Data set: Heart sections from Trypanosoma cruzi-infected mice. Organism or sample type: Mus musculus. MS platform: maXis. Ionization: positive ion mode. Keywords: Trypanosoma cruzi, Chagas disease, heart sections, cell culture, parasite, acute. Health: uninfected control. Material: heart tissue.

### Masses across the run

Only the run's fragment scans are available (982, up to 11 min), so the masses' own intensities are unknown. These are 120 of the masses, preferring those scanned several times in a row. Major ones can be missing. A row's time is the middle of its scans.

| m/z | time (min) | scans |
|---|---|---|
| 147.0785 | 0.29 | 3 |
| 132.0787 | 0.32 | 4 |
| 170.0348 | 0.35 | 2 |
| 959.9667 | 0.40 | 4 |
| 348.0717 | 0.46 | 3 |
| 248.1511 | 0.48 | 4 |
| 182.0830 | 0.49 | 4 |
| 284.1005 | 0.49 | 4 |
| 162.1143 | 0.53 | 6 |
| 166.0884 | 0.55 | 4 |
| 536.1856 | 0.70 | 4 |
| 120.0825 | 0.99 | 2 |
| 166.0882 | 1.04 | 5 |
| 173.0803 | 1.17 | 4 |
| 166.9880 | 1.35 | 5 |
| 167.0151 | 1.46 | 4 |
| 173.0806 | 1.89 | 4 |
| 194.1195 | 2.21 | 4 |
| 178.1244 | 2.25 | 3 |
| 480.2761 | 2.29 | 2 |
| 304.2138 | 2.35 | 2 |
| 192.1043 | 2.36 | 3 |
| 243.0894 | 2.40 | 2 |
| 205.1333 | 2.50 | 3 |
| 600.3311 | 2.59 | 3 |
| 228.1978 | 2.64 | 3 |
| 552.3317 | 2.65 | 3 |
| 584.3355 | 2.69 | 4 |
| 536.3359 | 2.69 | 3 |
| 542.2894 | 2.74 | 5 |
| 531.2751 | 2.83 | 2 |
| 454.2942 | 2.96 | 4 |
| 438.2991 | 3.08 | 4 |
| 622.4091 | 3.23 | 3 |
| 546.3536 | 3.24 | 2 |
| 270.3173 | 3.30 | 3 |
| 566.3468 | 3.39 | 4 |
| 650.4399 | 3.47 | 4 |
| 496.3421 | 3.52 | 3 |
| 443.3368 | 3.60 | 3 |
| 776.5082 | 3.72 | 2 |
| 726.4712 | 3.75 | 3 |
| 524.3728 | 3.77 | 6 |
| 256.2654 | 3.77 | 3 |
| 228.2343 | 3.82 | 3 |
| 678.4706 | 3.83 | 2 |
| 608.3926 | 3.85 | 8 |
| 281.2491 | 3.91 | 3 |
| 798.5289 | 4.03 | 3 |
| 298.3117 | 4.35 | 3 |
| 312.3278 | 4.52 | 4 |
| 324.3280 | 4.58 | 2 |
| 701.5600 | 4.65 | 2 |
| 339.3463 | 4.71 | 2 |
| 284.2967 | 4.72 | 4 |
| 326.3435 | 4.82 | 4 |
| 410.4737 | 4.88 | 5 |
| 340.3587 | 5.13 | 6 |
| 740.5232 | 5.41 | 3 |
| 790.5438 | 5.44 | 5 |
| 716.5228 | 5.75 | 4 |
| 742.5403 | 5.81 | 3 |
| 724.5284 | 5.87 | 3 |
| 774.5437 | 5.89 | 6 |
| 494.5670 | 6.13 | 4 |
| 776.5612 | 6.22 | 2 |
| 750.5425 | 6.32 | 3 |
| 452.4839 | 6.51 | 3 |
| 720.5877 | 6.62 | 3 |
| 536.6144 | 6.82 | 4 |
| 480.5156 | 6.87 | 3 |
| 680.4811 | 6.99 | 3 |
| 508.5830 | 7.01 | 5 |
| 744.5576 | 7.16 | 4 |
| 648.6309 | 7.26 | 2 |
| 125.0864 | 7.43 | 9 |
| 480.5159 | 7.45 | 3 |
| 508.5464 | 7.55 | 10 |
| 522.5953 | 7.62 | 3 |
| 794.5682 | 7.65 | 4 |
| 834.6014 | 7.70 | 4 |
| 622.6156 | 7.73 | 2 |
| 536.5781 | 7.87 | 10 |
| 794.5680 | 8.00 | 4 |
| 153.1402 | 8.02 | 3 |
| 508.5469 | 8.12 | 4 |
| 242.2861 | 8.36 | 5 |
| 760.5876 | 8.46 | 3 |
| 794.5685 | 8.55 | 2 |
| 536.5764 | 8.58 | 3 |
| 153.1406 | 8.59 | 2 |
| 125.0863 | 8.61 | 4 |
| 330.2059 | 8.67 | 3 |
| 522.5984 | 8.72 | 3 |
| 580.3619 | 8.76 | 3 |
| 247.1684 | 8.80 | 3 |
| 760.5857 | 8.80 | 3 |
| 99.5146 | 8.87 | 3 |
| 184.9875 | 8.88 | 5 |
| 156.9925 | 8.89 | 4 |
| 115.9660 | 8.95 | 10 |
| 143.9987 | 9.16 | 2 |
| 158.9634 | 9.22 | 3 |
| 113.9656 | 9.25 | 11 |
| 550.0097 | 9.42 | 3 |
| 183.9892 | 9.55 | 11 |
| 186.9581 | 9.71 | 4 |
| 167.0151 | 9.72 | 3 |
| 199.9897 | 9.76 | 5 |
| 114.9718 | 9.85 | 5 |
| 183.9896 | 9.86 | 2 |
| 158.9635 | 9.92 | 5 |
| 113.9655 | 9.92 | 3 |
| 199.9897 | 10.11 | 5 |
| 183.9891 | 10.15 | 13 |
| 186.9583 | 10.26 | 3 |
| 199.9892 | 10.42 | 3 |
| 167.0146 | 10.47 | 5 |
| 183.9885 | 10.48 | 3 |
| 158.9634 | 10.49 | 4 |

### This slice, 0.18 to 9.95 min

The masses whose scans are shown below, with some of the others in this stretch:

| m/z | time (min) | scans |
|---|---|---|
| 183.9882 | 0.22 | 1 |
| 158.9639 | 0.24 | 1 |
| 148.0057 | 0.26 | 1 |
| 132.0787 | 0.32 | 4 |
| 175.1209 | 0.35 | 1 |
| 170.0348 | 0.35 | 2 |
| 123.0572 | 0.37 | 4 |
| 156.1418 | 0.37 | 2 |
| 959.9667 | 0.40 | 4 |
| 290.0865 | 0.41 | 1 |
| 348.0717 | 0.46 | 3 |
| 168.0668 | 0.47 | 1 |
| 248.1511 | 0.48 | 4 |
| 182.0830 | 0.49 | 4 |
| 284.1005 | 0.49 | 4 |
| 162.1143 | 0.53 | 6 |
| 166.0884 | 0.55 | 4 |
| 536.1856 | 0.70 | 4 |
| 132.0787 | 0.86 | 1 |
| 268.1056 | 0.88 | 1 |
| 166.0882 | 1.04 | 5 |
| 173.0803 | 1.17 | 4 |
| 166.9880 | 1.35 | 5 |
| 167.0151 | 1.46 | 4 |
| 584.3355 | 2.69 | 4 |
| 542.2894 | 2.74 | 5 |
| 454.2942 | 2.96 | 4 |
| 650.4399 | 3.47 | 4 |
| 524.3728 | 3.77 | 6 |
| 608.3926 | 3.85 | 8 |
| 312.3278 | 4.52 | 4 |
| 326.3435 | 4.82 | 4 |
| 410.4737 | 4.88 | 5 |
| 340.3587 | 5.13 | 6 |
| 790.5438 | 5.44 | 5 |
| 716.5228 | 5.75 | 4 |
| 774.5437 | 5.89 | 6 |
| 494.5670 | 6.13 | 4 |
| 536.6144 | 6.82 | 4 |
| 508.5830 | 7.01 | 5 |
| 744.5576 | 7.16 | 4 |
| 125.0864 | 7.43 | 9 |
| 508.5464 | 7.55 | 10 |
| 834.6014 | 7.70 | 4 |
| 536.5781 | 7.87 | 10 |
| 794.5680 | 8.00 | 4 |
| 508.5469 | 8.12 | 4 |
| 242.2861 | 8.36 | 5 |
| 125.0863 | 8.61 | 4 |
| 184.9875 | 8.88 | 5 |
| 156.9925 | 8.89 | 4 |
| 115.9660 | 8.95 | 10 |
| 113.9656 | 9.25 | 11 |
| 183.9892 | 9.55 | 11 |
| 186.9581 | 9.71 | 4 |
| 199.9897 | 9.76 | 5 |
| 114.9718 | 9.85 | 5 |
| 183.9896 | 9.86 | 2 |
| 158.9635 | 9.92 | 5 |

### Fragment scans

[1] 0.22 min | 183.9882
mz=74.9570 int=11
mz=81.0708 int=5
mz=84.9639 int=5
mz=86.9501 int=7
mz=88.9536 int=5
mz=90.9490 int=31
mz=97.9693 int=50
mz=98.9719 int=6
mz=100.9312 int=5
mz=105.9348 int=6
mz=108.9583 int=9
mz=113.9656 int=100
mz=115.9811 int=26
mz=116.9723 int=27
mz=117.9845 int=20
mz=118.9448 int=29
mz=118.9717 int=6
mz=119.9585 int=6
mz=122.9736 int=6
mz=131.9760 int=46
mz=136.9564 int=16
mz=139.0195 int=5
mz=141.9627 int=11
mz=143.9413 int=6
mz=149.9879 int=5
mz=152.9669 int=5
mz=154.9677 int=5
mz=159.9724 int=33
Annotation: Reads as inorganic or metal-containing ion. Confidence 0.80.

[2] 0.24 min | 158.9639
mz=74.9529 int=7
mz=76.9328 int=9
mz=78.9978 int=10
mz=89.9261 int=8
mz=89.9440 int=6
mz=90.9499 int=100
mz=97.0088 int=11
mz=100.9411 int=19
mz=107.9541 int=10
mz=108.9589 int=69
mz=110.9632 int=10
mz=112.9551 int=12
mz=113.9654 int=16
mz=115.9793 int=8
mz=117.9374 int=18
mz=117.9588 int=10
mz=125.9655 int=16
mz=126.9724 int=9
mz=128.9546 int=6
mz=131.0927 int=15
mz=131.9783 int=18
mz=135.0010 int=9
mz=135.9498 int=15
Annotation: Reads as salt cluster ion. Confidence 0.80.

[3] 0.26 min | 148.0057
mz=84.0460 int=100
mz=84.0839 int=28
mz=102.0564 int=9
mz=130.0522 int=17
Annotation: Likely Homocysteic acid, NC(CCS(=O)(=O)O)C(=O)O (C4H9NO5S, [M+H-2H2O]+). A better scan would help confirm this. Confidence 0.74.
Chance of each structure for C4H9NO5S [M+H-2H2O]+:
- Homocysteic acid, NC(CCS(=O)(=O)O)C(=O)O: 74%
- none of these: 26%
Fragment ions:
- 84.0460 = C4H6NO+

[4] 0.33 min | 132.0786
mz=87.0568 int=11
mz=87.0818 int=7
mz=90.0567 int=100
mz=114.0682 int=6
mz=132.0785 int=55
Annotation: Ion formula probably C4H10N3O2+. A better scan would help confirm this. Confidence 0.61.
Chance of each structure for C4H9N3O2 [M+H]+:
- Creatine, CN(CC(=O)O)C(=N)N: 46%
- none of these: 54%
Fragment ions:
- 132.0785 = C4H10N3O2+ precursor
- 90.0567 = C3H8NO2+
- 87.0568 = C3H7N2O+

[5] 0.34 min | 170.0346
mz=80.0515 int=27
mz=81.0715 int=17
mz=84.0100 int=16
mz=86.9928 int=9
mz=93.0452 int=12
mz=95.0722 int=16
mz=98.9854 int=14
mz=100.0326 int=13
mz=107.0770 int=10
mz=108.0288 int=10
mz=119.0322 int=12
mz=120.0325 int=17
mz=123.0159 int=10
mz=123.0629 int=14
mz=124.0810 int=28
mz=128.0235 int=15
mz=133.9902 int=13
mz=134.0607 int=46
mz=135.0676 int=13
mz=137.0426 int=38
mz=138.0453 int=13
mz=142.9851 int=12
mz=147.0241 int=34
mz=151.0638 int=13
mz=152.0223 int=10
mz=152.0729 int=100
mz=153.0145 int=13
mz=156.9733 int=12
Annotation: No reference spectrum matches. No formula scored well. Mass differences fit C2H2O to 128.0235.

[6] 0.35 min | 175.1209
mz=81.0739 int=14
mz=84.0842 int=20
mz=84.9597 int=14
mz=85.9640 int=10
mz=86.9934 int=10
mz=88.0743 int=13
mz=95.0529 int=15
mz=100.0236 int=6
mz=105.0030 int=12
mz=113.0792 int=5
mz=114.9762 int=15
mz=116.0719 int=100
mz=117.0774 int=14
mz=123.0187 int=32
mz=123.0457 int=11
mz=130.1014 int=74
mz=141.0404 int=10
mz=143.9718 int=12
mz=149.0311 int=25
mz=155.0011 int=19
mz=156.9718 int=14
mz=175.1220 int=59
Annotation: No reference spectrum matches. No formula scored well. By mass alone: 116.0719 C5H10NO2+.

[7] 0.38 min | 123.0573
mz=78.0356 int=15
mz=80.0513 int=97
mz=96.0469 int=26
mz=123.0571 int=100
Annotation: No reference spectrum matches. No formula scored well. Mass differences fit HCN to 96.0469, HNCO to 80.0513, CH3NO to 78.0356. By mass alone: 80.0513 C5H6N+.

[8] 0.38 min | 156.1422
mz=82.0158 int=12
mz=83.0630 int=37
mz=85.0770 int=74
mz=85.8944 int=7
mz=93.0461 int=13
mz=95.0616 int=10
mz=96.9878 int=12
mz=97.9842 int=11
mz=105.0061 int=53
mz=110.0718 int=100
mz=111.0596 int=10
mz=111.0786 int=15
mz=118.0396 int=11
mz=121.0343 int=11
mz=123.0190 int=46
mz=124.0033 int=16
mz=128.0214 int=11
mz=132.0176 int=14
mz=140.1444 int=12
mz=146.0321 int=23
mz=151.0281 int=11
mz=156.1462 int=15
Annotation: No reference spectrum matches. No formula scored well.

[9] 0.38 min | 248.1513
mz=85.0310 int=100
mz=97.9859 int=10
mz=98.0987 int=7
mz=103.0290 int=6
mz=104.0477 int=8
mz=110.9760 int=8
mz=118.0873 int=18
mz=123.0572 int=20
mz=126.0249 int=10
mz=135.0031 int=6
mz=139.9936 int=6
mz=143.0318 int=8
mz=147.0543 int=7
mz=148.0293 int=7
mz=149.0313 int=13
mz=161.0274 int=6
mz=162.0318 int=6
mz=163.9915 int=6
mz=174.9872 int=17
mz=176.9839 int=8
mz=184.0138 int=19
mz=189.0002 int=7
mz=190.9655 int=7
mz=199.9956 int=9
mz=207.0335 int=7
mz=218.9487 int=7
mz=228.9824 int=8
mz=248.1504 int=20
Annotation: Ion formula C11H22NO5+; adduct and structure open. A better scan would help confirm this. Much of the strong signal is not assigned to this ion.

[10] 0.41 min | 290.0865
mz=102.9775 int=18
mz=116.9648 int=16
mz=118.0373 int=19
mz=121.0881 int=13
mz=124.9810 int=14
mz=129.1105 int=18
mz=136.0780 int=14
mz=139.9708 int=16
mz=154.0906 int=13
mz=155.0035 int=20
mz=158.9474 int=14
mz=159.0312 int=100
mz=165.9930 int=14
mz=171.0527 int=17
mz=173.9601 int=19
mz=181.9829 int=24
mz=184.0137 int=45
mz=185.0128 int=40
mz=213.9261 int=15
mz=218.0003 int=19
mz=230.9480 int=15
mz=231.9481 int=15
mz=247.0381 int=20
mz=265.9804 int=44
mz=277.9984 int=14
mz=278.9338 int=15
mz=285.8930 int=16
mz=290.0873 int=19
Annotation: Ion formula C10H13N5NaO4+; adduct and structure open. This ion alone may not settle the call. Much of the strong signal is not assigned to this ion.

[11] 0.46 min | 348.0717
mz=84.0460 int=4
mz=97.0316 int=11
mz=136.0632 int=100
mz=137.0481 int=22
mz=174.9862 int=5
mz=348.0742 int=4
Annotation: Likely adenosine 5'-monophosphate, Nc1ncnc2c1ncn2C1OC(COP(=O)(O)O)C(O)C1O or a close isomer (C10H14N5O7P, [M+H]+). Confidence 0.76. Likely class: Purine nucleotides.
Chance of each structure for C10H14N5O7P [M+H]+:
- adenosine 5'-monophosphate, Nc1ncnc2c1ncn2C1OC(COP(=O)(O)O)C(O)C1O: 26%
- Alpha-adenosine monophosphate, Nc1ncnc2ncn(C3OC(COP(=O)(O)O)C(O)C3O)c12: 15%
- 2'-Adenylic acid, Nc1ncnc2c1ncn2C1OC(CO)C(O)C1OP(=O)(O)O: 13%
- N=c1ncn(C2OC(COP(=O)(O)O)C(O)C2O)c2nc[nH]c12: 9%
- 9-(5-O-phosphono-ribofuranosyl)-9H-purin-2-amine, Nc1ncc2ncn(C3OC(COP(=O)(O)O)C(O)C3O)c2n1: 4%
- none of these: 33%
Fragment ions:
- 348.0742 = C10H15N5O7P+ precursor
- 84.0460 = C4H6NO+

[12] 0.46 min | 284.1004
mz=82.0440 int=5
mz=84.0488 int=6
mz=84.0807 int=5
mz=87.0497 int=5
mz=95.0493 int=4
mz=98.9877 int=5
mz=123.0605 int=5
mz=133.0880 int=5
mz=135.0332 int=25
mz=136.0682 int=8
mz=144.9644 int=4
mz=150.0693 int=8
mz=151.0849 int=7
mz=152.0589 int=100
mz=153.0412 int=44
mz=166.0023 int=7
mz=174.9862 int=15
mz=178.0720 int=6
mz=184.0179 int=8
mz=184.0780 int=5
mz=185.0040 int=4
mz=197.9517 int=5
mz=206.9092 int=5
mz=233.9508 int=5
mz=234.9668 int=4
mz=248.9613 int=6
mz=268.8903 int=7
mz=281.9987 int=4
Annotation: Ion C10H14N5O5+, likely [M+H]+ of C10H13N5O5; structure open. Confidence 0.84. Likely class: Purine nucleosides.
Chance of each structure for C10H13N5O5 [M+H]+:
- Guanosine, Nc1nc2c(ncn2C2OC(CO)C(O)C2O)c(=O)[nH]1: 36%
- 7-beta-Ribofuranosylguanine, Nc1nc2ncn(C3OC(CO)C(O)C3O)c2c(=O)[nH]1: 4%
- Crotonoside, Nc1nc(O)nc2c1ncn2C1OC(CO)C(O)C1O: 3%
- none of these: 57%
Fragment ions:
- 153.0412 = C5H5N4O2+
- 95.0493 = C6H7O+
- 84.0807 = C5H10N+

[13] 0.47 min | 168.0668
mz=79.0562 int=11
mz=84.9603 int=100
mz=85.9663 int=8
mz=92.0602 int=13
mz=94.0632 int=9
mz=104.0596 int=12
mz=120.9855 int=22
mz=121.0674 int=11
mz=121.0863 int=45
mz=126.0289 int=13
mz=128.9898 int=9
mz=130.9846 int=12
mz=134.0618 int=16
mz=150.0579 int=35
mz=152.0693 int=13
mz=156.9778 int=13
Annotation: Ion formula C8H10NO3+; adduct and structure open. A better scan would help confirm this. Much of the strong signal is not assigned to this ion.

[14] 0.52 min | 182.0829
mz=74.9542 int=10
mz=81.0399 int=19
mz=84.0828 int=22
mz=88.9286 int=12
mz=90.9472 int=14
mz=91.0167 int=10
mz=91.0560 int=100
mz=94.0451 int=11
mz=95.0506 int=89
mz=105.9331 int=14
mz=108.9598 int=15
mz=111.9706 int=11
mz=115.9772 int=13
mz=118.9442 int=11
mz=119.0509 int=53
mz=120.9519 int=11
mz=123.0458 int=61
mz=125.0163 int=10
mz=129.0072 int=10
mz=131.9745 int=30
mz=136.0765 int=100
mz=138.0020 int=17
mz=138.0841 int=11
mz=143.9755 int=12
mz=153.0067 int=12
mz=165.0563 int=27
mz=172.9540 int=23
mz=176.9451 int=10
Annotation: Ion C9H12NO3+, likely [M+H]+ of C9H11NO3; structure open. Confidence 0.90. Likely class: Carboxylic acids and derivatives.
Chance of each structure for C9H11NO3 [M+H]+:
- Tyrosine, NC(Cc1ccc(O)cc1)C(=O)O: 26%
- o-Tyrosine, NC(Cc1ccccc1O)C(=O)O: 7%
- none of these: 67%
Fragment ions:
- 165.0563 = C9H9O3+
- 136.0765 = C8H10NO+
- 123.0458 = C7H7O2+
- 119.0509 = C8H7O+
- 95.0506 = C6H7O+
- 91.0560 = C7H7+

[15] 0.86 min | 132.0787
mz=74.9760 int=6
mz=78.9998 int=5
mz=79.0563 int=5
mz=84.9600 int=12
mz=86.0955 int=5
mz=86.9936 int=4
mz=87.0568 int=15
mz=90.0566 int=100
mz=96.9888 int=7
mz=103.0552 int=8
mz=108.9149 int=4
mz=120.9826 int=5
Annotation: Likely Creatine, CN(CC(=O)O)C(=N)N (C4H9N3O2, [M+H]+). Confidence 0.78. Likely class: Carboxylic acids and derivatives. A better scan would help confirm this.
Chance of each structure for C4H9N3O2 [M+H]+:
- Creatine, CN(CC(=O)O)C(=N)N: 78%
- none of these: 22%
Fragment ions:
- 90.0566 = C3H8NO2+
- 87.0568 = C3H7N2O+

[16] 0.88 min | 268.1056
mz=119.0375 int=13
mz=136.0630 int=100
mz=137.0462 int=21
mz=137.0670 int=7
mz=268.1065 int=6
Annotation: Likely Adenosine, Nc1ncnc2c1ncn2C1OC(CO)C(O)C1O (C10H13N5O4, [M+H]+). Confidence 0.84. Likely class: Purine nucleosides.
Chance of each structure for C10H13N5O4 [M+H]+:
- Adenosine, Nc1ncnc2c1ncn2C1OC(CO)C(O)C1O: 84%
- none of these: 16%
Fragment ions:
- 268.1065 = C10H14N5O4+ precursor
- 137.0462 = C5H5N4O+

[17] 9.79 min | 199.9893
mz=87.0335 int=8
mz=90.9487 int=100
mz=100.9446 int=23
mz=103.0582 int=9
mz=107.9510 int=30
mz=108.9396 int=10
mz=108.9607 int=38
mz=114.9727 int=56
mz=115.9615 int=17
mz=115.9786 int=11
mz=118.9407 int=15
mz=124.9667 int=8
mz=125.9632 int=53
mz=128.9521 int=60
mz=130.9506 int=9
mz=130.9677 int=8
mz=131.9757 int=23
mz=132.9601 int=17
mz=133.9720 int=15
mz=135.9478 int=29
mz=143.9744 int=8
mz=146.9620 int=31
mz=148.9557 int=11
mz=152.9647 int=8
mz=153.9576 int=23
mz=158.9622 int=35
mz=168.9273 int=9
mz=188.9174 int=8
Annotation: Reads as inorganic or metal-containing ion. Confidence 0.80.

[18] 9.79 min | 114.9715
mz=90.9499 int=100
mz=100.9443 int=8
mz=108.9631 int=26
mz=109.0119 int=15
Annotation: Reads as inorganic or metal-containing ion. Confidence 0.80.

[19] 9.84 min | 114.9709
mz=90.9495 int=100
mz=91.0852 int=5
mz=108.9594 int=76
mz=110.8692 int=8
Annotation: Reads as inorganic or metal-containing ion. A better scan would help confirm this. Confidence 0.78.

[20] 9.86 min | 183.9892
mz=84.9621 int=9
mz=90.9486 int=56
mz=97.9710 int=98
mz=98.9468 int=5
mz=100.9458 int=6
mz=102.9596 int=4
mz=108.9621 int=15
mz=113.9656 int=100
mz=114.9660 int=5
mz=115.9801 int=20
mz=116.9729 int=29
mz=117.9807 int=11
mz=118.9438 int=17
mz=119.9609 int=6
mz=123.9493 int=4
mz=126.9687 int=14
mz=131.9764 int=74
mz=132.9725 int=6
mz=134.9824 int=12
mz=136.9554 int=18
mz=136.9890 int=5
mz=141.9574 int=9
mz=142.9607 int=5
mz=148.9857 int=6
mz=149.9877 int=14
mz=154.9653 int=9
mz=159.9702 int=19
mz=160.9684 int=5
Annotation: Reads as inorganic or metal-containing ion. Confidence 0.80.

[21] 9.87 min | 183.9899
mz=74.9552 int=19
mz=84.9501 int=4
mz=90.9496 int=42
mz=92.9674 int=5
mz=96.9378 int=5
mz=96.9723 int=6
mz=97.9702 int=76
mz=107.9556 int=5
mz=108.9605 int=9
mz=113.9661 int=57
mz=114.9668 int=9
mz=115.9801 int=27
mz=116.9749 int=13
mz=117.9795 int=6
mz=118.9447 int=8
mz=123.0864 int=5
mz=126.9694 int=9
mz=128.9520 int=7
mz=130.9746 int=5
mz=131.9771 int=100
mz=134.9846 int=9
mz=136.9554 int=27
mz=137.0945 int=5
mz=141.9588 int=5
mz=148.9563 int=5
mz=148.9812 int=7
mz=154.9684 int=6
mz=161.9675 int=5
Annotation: Reads as inorganic or metal-containing ion. Confidence 0.80.

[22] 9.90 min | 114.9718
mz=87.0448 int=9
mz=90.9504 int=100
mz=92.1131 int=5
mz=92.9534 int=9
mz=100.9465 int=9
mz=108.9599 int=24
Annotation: Reads as inorganic or metal-containing ion. A better scan would help confirm this. Confidence 0.78.

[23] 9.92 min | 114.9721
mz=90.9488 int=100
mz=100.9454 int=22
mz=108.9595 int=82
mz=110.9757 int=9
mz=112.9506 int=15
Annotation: Reads as inorganic or metal-containing ion. Confidence 0.80.

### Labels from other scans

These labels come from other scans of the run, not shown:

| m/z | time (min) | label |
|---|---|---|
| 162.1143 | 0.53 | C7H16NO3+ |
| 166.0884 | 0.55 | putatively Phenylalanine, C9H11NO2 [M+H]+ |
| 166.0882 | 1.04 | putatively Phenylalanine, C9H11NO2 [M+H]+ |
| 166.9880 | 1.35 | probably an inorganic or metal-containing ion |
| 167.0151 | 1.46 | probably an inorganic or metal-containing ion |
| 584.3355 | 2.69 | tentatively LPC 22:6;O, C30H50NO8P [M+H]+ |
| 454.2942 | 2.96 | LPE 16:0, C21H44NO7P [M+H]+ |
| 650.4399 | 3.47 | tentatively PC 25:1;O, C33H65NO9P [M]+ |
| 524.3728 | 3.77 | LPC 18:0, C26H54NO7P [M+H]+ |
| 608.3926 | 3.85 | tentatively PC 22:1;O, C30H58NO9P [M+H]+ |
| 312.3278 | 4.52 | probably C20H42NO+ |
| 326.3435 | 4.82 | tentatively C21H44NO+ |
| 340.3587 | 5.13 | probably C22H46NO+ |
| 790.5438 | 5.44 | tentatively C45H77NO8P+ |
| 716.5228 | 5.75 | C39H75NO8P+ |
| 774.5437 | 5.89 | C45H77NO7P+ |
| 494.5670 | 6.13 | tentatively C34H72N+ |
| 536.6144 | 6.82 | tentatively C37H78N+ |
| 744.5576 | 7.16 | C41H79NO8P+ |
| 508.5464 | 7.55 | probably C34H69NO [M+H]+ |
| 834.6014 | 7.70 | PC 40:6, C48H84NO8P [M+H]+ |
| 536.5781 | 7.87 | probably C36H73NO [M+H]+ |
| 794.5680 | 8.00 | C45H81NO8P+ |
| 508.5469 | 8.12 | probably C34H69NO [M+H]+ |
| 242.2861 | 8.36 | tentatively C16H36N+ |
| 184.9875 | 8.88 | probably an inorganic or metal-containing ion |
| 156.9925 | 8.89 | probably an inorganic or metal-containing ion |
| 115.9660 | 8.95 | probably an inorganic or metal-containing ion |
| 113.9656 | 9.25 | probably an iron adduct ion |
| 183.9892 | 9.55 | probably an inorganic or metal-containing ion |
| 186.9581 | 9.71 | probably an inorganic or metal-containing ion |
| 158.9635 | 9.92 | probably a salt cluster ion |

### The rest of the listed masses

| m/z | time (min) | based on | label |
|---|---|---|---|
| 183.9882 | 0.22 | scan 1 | probably an inorganic or metal-containing ion |
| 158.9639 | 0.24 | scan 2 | probably a salt cluster ion |
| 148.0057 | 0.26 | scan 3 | likely Homocysteic acid, C4H9NO5S [M+H-2H2O]+ |
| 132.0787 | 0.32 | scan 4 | tentatively C4H10N3O2+ |
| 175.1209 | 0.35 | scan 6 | unknown |
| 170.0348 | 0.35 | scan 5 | unknown |
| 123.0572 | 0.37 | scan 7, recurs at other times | unknown (perhaps background, or a peak's tail) |
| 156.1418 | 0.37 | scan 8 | unknown |
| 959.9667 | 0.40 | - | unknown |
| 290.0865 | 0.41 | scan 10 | probably C10H13N5NaO4+ (the spectrum may be mixed) |
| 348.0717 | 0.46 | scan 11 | likely adenosine 5'-monophosphate or an isomer, C10H14N5O7P [M+H]+ |
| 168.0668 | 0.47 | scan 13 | probably C8H10NO3+ (the spectrum may be mixed) |
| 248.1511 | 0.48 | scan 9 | probably C11H22NO5+ (the spectrum may be mixed) |
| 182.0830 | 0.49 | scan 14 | probably C9H11NO3 [M+H]+ |
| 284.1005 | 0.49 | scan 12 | probably C10H13N5O5 [M+H]+ |
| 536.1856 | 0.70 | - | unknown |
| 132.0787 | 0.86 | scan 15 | likely Creatine, C4H9N3O2 [M+H]+ |
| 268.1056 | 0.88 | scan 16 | likely Adenosine, C10H13N5O4 [M+H]+ |
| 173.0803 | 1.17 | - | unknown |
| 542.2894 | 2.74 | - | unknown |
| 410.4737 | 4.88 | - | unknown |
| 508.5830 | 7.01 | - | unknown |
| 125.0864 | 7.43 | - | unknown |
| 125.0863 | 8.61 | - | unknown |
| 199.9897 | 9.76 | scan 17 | probably an inorganic or metal-containing ion |
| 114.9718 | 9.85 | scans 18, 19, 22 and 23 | probably an inorganic or metal-containing ion |
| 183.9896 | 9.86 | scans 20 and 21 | probably an inorganic or metal-containing ion |